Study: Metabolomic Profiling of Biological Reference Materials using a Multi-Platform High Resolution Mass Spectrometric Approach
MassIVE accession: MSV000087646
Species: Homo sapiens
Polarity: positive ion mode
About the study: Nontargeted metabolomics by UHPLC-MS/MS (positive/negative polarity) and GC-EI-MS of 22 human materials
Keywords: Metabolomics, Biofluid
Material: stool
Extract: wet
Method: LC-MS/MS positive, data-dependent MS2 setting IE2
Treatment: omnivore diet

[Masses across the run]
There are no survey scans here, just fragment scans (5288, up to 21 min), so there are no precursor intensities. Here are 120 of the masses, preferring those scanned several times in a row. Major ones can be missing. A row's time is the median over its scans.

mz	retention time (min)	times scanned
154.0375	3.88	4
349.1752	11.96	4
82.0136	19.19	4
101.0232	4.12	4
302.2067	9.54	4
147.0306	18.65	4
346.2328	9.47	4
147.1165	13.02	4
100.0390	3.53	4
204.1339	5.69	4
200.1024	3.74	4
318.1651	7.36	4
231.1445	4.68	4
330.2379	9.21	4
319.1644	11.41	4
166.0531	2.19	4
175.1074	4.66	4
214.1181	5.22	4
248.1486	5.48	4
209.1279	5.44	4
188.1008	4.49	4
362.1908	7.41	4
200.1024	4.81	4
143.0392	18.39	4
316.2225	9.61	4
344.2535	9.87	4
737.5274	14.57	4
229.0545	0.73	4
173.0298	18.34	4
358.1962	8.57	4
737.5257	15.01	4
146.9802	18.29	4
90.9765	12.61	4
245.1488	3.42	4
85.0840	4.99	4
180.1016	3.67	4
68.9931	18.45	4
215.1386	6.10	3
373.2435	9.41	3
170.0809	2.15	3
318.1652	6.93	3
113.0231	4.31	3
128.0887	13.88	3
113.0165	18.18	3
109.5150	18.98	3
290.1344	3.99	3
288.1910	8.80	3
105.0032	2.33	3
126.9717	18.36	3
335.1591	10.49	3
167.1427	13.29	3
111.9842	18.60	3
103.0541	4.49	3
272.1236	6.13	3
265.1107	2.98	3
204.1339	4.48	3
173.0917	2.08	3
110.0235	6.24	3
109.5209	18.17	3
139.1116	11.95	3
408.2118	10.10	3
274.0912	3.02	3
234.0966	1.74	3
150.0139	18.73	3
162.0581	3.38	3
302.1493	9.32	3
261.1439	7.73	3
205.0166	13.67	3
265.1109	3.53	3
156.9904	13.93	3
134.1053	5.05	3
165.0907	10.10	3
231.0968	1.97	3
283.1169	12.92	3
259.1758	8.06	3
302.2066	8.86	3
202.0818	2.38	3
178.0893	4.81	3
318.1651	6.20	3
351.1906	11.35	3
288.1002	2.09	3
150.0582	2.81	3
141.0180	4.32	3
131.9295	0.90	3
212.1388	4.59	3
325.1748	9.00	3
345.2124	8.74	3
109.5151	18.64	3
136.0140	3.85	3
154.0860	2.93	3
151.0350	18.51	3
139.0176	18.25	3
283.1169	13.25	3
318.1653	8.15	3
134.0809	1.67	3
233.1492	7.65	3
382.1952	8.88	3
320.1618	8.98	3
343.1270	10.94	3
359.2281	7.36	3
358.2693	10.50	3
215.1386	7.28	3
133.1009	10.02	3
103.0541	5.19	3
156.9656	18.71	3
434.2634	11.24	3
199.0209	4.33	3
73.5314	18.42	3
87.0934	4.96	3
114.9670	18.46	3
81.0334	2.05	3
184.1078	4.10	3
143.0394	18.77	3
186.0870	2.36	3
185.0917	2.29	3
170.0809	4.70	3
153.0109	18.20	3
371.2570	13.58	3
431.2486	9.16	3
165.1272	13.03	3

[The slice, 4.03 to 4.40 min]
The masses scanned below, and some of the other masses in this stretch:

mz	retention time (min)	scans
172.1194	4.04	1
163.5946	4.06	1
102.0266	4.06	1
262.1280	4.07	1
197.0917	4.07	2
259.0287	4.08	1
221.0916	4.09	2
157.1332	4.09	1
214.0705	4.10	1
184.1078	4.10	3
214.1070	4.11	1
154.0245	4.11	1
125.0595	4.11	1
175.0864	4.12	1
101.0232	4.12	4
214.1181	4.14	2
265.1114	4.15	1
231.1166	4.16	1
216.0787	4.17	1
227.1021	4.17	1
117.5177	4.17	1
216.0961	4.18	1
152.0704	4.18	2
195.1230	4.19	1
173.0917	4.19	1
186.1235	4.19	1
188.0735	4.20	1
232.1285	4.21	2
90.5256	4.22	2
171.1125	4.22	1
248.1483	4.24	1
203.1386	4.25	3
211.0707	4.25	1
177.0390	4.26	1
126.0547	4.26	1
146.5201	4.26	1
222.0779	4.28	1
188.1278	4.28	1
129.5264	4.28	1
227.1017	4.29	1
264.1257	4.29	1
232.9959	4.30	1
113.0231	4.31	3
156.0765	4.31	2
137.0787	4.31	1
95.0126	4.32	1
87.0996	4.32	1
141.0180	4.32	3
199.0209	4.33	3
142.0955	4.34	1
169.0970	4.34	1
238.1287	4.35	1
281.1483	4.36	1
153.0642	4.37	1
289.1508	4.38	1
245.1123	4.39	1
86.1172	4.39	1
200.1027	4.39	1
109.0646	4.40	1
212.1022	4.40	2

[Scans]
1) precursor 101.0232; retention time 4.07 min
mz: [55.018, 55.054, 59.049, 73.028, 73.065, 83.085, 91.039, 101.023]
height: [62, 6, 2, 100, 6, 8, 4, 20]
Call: Composition C4H5O3+; not identified further.
Annotated peaks:
  55.018: C3H3O+ (loss of CH2O2)
  73.028: C3H5O2+ (loss of CO)
  101.023: C4H5O3+ precursor

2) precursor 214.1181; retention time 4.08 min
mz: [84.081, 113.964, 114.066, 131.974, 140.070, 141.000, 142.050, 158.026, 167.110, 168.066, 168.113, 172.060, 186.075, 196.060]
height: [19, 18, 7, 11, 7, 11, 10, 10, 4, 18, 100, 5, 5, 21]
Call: Ion C9H16N3O3+, likely [M+H]+ of C9H15N3O3; structure open. Class: Carboxylic acids and derivatives.
Annotated peaks:
  84.081: C5H10N+
  114.066: C4H8N3O+
  140.070: C7H10NO2+ (loss of C2H6N2O)
  142.050: C6H8NO3+ (loss of C3H8N2)
  168.066: C8H10NO3+ (loss of CH6N2)
  168.113: C8H14N3O+ (loss of CH2O2)

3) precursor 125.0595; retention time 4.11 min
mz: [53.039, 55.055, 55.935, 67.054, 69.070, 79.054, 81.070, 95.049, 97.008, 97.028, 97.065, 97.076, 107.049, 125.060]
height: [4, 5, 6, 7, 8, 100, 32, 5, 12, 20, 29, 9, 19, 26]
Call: Composition C7H9O2+; not identified further.
Annotated peaks:
  53.039: C4H5+ (loss of C3H4O2)
  55.055: C4H7+ (loss of C3H2O2)
  67.054: C5H7+ (loss of C2H2O2)
  69.070: C5H9+ (loss of C2O2)
  79.054: C6H7+ (loss of CH2O2)
  81.070: C6H9+ (loss of CO2)
  95.049: C6H7O+ (loss of CH2O)
  97.028: C5H5O2+ (loss of C2H4)
  97.065: C6H9O+ (loss of CO)
  107.049: C7H7O+ (loss of H2O)
  125.060: C7H9O2+ precursor

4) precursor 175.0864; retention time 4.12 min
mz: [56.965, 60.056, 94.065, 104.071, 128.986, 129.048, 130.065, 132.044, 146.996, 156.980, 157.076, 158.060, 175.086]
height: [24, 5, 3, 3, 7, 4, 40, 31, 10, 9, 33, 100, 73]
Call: Composition C10H11N2O+; not identified further. Possibly formed in the source.
Annotated peaks:
  130.065: C9H8N+ (loss of CH3NO)
  132.044: C8H6NO+ (loss of C2H5N)
  157.076: C10H9N2+ (loss of H2O)
  158.060: C10H8NO+ (loss of NH3)
  175.086: C10H11N2O+ precursor

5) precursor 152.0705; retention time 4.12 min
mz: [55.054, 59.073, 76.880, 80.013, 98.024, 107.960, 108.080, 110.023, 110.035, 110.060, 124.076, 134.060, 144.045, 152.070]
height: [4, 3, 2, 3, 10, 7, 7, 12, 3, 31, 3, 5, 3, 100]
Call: Composition C8H10NO2+; not identified further.
Annotated peaks:
  55.054: C4H7+ (loss of C4H3NO2)
  80.013: C4H2NO+ (loss of C4H8O)
  98.024: C4H4NO2+ (loss of C4H6)
  108.080: C7H10N+ (loss of CO2)
  110.023: C5H4NO2+ (loss of C3H6)
  110.060: C6H8NO+ (loss of C2H2O)
  124.076: C7H10NO+ (loss of CO)
  134.060: C8H8NO+ (loss of H2O)
  152.070: C8H10NO2+ precursor

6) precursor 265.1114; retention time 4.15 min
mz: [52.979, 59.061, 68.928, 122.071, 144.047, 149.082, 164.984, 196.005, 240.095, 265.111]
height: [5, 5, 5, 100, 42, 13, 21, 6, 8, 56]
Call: Composition C12H17N4OS+; not identified further. Class: Diazines.
Annotated peaks:
  59.061: C2H7N2+
  122.071: C6H8N3+
  144.047: C6H10NOS+
  149.082: C7H9N4+
  265.111: C12H17N4OS+ precursor

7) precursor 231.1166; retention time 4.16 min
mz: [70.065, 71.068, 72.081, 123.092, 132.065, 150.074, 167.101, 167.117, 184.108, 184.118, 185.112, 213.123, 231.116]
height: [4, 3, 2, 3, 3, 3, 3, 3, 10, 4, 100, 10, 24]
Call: Composition C9H16N3O4+; not identified further. What was isolated is the M+1 isotope of that ion.

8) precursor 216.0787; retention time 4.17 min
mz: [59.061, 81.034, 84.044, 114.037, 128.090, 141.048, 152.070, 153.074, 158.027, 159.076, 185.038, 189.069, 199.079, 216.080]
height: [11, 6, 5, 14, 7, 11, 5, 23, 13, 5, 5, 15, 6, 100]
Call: Losses from the precursor: HCN to 189.069. Small ions: 152.070 C8H10NO2+, 84.044 C4H6NO+, 81.034 C5H5O+, 59.061 C2H7N2+. No formula scored well. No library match.

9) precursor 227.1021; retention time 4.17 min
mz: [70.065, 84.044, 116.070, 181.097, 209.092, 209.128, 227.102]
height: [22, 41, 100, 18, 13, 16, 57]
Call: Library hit: PyroGlu-Pro; C10H14N2O4; [M+H]+; O=C1CCC(C(=O)N2CCCC2C(=O)O)N1. Compound class: Carboxylic acids and derivatives.
Annotated peaks:
  70.065: C4H8N+ pyrrolinium (proline/pyrrolidine immonium)
  84.044: C4H6NO+ (piece *C1CCC(=O)N1)
  116.070: C5H10NO2+
  181.097: C9H13N2O2+ (loss of CH2O2)
  209.092: C10H13N2O3+ (loss of H2O)
  227.102: C10H15N2O4+ precursor

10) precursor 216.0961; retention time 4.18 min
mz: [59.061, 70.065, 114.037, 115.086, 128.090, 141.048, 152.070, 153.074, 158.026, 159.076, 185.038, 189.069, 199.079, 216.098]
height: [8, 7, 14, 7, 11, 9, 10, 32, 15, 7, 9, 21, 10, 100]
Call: Small ions: 159.076 C6H11N2O3+, 115.086 C5H11N2O+, 70.065 C4H8N+, 59.061 C2H7N2+. No formula scored well. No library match.

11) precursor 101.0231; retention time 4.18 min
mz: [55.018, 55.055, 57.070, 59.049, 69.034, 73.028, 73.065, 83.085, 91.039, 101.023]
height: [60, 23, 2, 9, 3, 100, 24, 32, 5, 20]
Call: Composition C4H5O3+; not identified further.
Annotated peaks:
  55.018: C3H3O+ (loss of CH2O2)
  73.028: C3H5O2+ (loss of CO)
  101.023: C4H5O3+ precursor
Ranked candidates for C4H6O4 [M+H-H2O]+:
  Succinic acid, O=C(O)CCC(=O)O 0.39
  Methylmalonic acid, CC(C(=O)O)C(=O)O 0.09
  other 0.52

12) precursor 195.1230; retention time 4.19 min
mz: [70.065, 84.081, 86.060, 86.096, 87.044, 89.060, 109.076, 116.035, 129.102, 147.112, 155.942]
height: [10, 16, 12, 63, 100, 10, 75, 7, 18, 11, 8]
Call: Small ions: 129.102 C6H13N2O+, 109.076 C6H9N2+, 89.060 C4H9O2+, 86.096 C5H12N+, 86.060 C4H8NO+, 84.081 C5H10N+, 70.065 C4H8N+. No formula scored well. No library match.

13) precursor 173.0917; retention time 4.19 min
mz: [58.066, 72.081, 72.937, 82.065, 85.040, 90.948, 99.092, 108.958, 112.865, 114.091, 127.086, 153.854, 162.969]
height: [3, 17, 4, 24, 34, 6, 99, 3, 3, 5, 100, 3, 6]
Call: Composition C7H13N2O3+; not identified further. Class: Carboxylic acids and derivatives.
Annotated peaks:
  72.081: C4H10N+
  82.065: C5H8N+ (loss of C2H5NO3)
  85.040: C3H5N2O+ (loss of C4H8O2)
  99.092: C5H11N2+ (loss of C2H2O3)
  114.091: C6H12NO+ (loss of CHNO2)
  127.086: C6H11N2O+ (loss of CH2O2)

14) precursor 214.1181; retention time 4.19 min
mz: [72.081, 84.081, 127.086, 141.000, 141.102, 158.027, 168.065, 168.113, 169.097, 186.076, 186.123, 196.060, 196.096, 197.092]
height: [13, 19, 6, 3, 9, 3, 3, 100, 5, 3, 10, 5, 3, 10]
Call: Ion C9H16N3O3+, likely [M+H]+ of C9H15N3O3; structure open. Class: Carboxylic acids and derivatives.
Annotated peaks:
  72.081: C4H10N+
  84.081: C5H10N+
  127.086: C6H11N2O+ (loss of C3H5NO2)
  141.102: C7H13N2O+ (loss of C2H3NO2)
  168.113: C8H14N3O+ (loss of CH2O2)
  169.097: C8H13N2O2+ (loss of CH3NO)
  186.123: C8H16N3O2+ (loss of CO)
  197.092: C9H13N2O3+ (loss of NH3)

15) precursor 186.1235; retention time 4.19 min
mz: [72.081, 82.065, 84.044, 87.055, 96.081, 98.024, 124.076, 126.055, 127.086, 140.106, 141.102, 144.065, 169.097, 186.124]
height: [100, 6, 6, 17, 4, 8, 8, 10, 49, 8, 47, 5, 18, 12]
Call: Best ion formula, uncertain: C8H16N3O2+. Class: Carboxylic acids and derivatives.
Annotated peaks:
  72.081: C4H10N+
  82.065: C5H8N+
  84.044: C4H6NO+
  87.055: C3H7N2O+ (loss of C5H9NO)
  96.081: C6H10N+ (loss of C2H6N2O2)
  98.024: C4H4NO2+ (loss of C4H12N2)
  124.076: C7H10NO+ (loss of CH6N2O)
  126.055: C6H8NO2+ (loss of C2H8N2)
  127.086: C6H11N2O+ (loss of C2H5NO)
  141.102: C7H13N2O+ (loss of CH3NO)
  169.097: C8H13N2O2+ (loss of NH3)
  186.124: C8H16N3O2+ precursor

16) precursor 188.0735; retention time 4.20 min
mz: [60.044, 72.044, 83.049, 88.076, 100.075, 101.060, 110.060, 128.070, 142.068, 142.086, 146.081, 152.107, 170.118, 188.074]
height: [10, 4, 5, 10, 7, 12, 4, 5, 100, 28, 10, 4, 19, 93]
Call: Best ion formula, uncertain: C8H14NO2S+. Class: Carboxylic acids and derivatives.
Annotated peaks:
  60.044: C2H6NO+
  83.049: C5H7O+
  88.076: C4H10NO+ (loss of C4H4OS)
  100.075: C5H10NO+ (loss of C3H4OS)
  101.060: C5H9O2+ (loss of C3H5NS)
  128.070: C6H10NO2+ (loss of C2H4S)
  142.068: C7H12NS+ (loss of CH2O2)
  142.086: C7H12NO2+ (loss of CH2S)
  188.074: C8H14NO2S+ precursor

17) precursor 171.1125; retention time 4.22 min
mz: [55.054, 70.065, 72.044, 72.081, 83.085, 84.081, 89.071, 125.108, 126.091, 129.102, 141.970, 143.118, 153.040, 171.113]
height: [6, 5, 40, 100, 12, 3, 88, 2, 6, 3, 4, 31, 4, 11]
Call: Composition C8H15N2O2+; not identified further. Class: Carboxylic acids and derivatives.
Annotated peaks:
  55.054: C4H7+
  70.065: C4H8N+
  72.044: C3H6NO+ (loss of C5H9NO)
  72.081: C4H10N+ (loss of C4H5NO2)
  83.085: C6H11+ (loss of C2H4N2O2)
  89.071: C3H9N2O+ (loss of C5H6O)
  126.091: C7H12NO+ (loss of CH3NO)
  143.118: C7H15N2O+ (loss of CO)
  171.113: C8H15N2O2+ precursor

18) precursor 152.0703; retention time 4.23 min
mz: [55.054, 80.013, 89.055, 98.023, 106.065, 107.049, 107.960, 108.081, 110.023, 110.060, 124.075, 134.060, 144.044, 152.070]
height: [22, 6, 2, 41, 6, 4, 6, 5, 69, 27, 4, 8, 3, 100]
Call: Composition C8H10NO2+; not identified further.
Annotated peaks:
  55.054: C4H7+ (loss of C4H3NO2)
  80.013: C4H2NO+ (loss of C4H8O)
  98.023: C4H4NO2+ (loss of C4H6)
  106.065: C7H8N+ (loss of CH2O2)
  107.049: C7H7O+ (loss of CH3NO)
  108.081: C7H10N+ (loss of CO2)
  110.023: C5H4NO2+ (loss of C3H6)
  110.060: C6H8NO+ (loss of C2H2O)
  124.075: C7H10NO+ (loss of CO)
  134.060: C8H8NO+ (loss of H2O)
  152.070: C8H10NO2+ precursor

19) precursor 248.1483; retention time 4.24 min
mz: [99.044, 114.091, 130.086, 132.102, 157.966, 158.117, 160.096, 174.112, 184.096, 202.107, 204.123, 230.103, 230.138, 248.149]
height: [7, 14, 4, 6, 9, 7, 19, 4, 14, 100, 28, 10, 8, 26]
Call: Ion C11H22NO5+, likely [M+H]+ of C11H21NO5; structure open. Class: Carboxylic acids and derivatives.
Annotated peaks:
  99.044: C5H7O2+
  114.091: C6H12NO+
  130.086: C6H12NO2+
  132.102: C6H14NO2+
  158.117: C8H16NO2+ (loss of C3H6O3)
  160.096: C7H14NO3+ (loss of C4H8O2)
  174.112: C8H16NO3+ (loss of C3H6O2)
  184.096: C9H14NO3+
  202.107: C9H16NO4+ (loss of C2H6O)
  204.123: C9H18NO4+ (loss of C2H4O)
  230.138: C11H20NO4+ (loss of H2O)
  248.149: C11H22NO5+ precursor

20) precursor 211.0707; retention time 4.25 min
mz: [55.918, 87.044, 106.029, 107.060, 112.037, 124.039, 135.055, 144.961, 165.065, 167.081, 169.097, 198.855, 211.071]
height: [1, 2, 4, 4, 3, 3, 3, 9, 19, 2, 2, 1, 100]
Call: Ion C9H11N2O4+, likely [M+H]+ of C9H10N2O4; structure open.
Annotated peaks:
  87.044: C4H7O2+
  106.029: C6H4NO+
  107.060: C6H7N2+
  124.039: C6H6NO2+ (loss of C3H5NO2)
  135.055: C7H7N2O+ (loss of C2H4O3)
  165.065: C8H9N2O2+ (loss of CH2O2)
  167.081: C8H11N2O2+ (loss of CO2)
  211.071: C9H11N2O4+ precursor

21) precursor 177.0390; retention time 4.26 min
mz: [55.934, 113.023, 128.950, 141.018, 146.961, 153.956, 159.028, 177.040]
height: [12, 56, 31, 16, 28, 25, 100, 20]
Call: Ion C6H9O6+, likely [M+H]+ of C6H8O6; structure open.
Annotated peaks:
  113.023: C5H5O3+ (loss of CH2O2 + H2O)
  141.018: C6H5O4+ (loss of 2 H2O)
  159.028: C6H7O5+ (loss of H2O)
  177.040: C6H9O6+ precursor

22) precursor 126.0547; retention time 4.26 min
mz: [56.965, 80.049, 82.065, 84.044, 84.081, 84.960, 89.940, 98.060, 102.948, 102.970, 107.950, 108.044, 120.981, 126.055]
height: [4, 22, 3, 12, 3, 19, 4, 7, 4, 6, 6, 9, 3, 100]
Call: Composition C6H8NO2+; not identified further.
Annotated peaks:
  80.049: C5H6N+ (loss of CH2O2)
  82.065: C5H8N+ (loss of CO2)
  84.044: C4H6NO+ (loss of C2H2O)
  98.060: C5H8NO+ (loss of CO)
  108.044: C6H6NO+ (loss of H2O)
  126.055: C6H8NO2+ precursor

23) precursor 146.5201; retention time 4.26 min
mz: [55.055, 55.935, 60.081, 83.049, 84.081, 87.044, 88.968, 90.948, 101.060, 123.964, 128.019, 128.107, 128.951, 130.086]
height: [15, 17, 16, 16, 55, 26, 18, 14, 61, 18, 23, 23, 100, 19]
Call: No formula scored well. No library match.

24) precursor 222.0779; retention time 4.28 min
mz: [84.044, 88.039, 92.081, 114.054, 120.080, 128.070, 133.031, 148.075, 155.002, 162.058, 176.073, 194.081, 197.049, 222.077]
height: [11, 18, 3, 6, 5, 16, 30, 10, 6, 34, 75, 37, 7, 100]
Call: Losses from the precursor: CH2O2 to 176.073, C2H4O2 to 162.058. Small ions: 128.070 C6H10NO2+, 120.080 C8H10N+, 114.054 C5H8NO2+, 88.039 C3H6NO2+, 84.044 C4H6NO+. No formula scored well. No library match.

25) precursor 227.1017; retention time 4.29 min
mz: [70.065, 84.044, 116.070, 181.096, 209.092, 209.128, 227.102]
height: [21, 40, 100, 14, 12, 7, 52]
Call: C10H14N2O4, seen as [M+H]+. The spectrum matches PyroGlu-Pro, O=C1CCC(C(=O)N2CCCC2C(=O)O)N1 (MSI level 2). Compound class: Carboxylic acids and derivatives.
Annotated peaks:
  70.065: C4H8N+ pyrrolinium (proline/pyrrolidine immonium)
  84.044: C4H6NO+ (piece *C1CCC(=O)N1)
  116.070: C5H10NO2+
  181.096: C9H13N2O2+ (loss of CH2O2)
  209.092: C10H13N2O3+ (loss of H2O)
  227.102: C10H15N2O4+ precursor

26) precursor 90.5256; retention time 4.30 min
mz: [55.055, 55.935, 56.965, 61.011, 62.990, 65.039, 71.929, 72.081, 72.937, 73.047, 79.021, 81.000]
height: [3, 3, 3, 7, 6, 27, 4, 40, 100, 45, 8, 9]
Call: No formula scored well. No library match.

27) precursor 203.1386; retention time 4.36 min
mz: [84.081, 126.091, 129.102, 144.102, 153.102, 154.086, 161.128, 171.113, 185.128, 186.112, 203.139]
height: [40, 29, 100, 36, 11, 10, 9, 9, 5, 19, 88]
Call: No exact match. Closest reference: N-alpha-acetyllysine, CC(O)=NC(CCCCN)C(=O)O ([M+H]+ 189.1234), shifted by +14.0157 (+CH2). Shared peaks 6, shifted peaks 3. Formula C9H18N2O3, [M+H]+. Probably one more CH2 (methylated form or homolog); the site is not known. Treat the relationship as a lead only.
Annotated peaks:
  84.081: C5H10N+
  126.091: C7H12NO+ (loss of C2H7NO2)
  129.102: C6H13N2O+ (loss of C3H6O2)
  144.102: C7H14NO2+ (loss of C2H5NO)
  153.102: C8H13N2O+
  154.086: C8H12NO2+
  161.128: C7H17N2O2+ (loss of C2H2O)
  171.113: C8H15N2O2+ (loss of CH4O)
  185.128: C9H17N2O2+ (loss of H2O)
  186.112: C9H16NO3+ (loss of NH3)
  203.139: C9H19N2O3+ precursor

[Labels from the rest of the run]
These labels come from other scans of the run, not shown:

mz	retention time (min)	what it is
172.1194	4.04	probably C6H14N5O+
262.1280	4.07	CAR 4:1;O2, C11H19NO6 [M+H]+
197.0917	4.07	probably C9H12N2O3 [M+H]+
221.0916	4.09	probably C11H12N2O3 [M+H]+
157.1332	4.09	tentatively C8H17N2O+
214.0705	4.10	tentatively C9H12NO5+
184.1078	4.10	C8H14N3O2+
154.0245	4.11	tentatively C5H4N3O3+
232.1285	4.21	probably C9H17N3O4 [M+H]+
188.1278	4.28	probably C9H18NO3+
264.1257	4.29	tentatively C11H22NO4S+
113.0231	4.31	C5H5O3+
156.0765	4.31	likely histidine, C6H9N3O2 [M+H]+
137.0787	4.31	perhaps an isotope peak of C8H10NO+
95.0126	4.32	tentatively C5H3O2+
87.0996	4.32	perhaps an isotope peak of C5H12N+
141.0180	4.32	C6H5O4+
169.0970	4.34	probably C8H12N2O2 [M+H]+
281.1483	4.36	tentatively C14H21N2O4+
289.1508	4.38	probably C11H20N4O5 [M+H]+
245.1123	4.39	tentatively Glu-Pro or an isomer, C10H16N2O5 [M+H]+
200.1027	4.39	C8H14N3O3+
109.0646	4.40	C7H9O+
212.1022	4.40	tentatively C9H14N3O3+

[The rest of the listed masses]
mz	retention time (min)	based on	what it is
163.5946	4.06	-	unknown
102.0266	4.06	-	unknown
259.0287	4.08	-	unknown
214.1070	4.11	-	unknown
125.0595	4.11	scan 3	C7H9O2+
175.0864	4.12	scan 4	C10H11N2O+
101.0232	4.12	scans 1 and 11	C4H5O3+
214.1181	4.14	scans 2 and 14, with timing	probably [M+NH4]+ of the molecule that gives 197.0917 (C9H12N2O3)
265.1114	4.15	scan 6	C12H17N4OS+
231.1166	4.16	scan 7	perhaps an isotope peak of C9H16N3O4+
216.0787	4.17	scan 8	unknown
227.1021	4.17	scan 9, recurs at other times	putatively PyroGlu-Pro, C10H14N2O4 [M+H]+ (perhaps background, or a peak's tail)
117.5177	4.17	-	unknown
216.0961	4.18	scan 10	unknown
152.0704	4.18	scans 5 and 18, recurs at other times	C8H10NO2+ (perhaps background, or a peak's tail)
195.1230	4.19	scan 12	unknown
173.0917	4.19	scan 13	C7H13N2O3+
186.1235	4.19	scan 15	tentatively C8H16N3O2+
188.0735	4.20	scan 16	tentatively C8H14NO2S+
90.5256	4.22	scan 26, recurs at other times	unknown (perhaps background, or a peak's tail)
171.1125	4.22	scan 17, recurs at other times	C8H15N2O2+ (perhaps background, or a peak's tail)
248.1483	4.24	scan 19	probably C11H21NO5 [M+H]+
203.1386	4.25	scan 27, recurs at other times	probably C9H18N2O3 [M+H]+ (perhaps background, or a peak's tail)
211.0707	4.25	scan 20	probably C9H10N2O4 [M+H]+
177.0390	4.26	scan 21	probably C6H8O6 [M+H]+
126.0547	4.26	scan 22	C6H8NO2+
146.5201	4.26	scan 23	unknown
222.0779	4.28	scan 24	unknown
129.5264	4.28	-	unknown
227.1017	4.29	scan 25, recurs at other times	putatively PyroGlu-Pro, C10H14N2O4 [M+H]+ (perhaps background, or a peak's tail)
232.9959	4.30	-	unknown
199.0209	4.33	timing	probably [M+Na]+ of the molecule that gives 177.0390 (C6H8O6)
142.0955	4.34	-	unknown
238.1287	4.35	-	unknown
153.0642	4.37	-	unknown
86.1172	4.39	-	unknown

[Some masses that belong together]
- At 4.07 min, 2 masses probably come from one molecule, C9H12N2O3: 197.0917 [M+H]+ and 214.1181 [M+NH4]+.
- At 4.26 min, 2 masses probably come from one molecule, C6H8O6: 177.0390 [M+H]+ and 199.0209 [M+Na]+.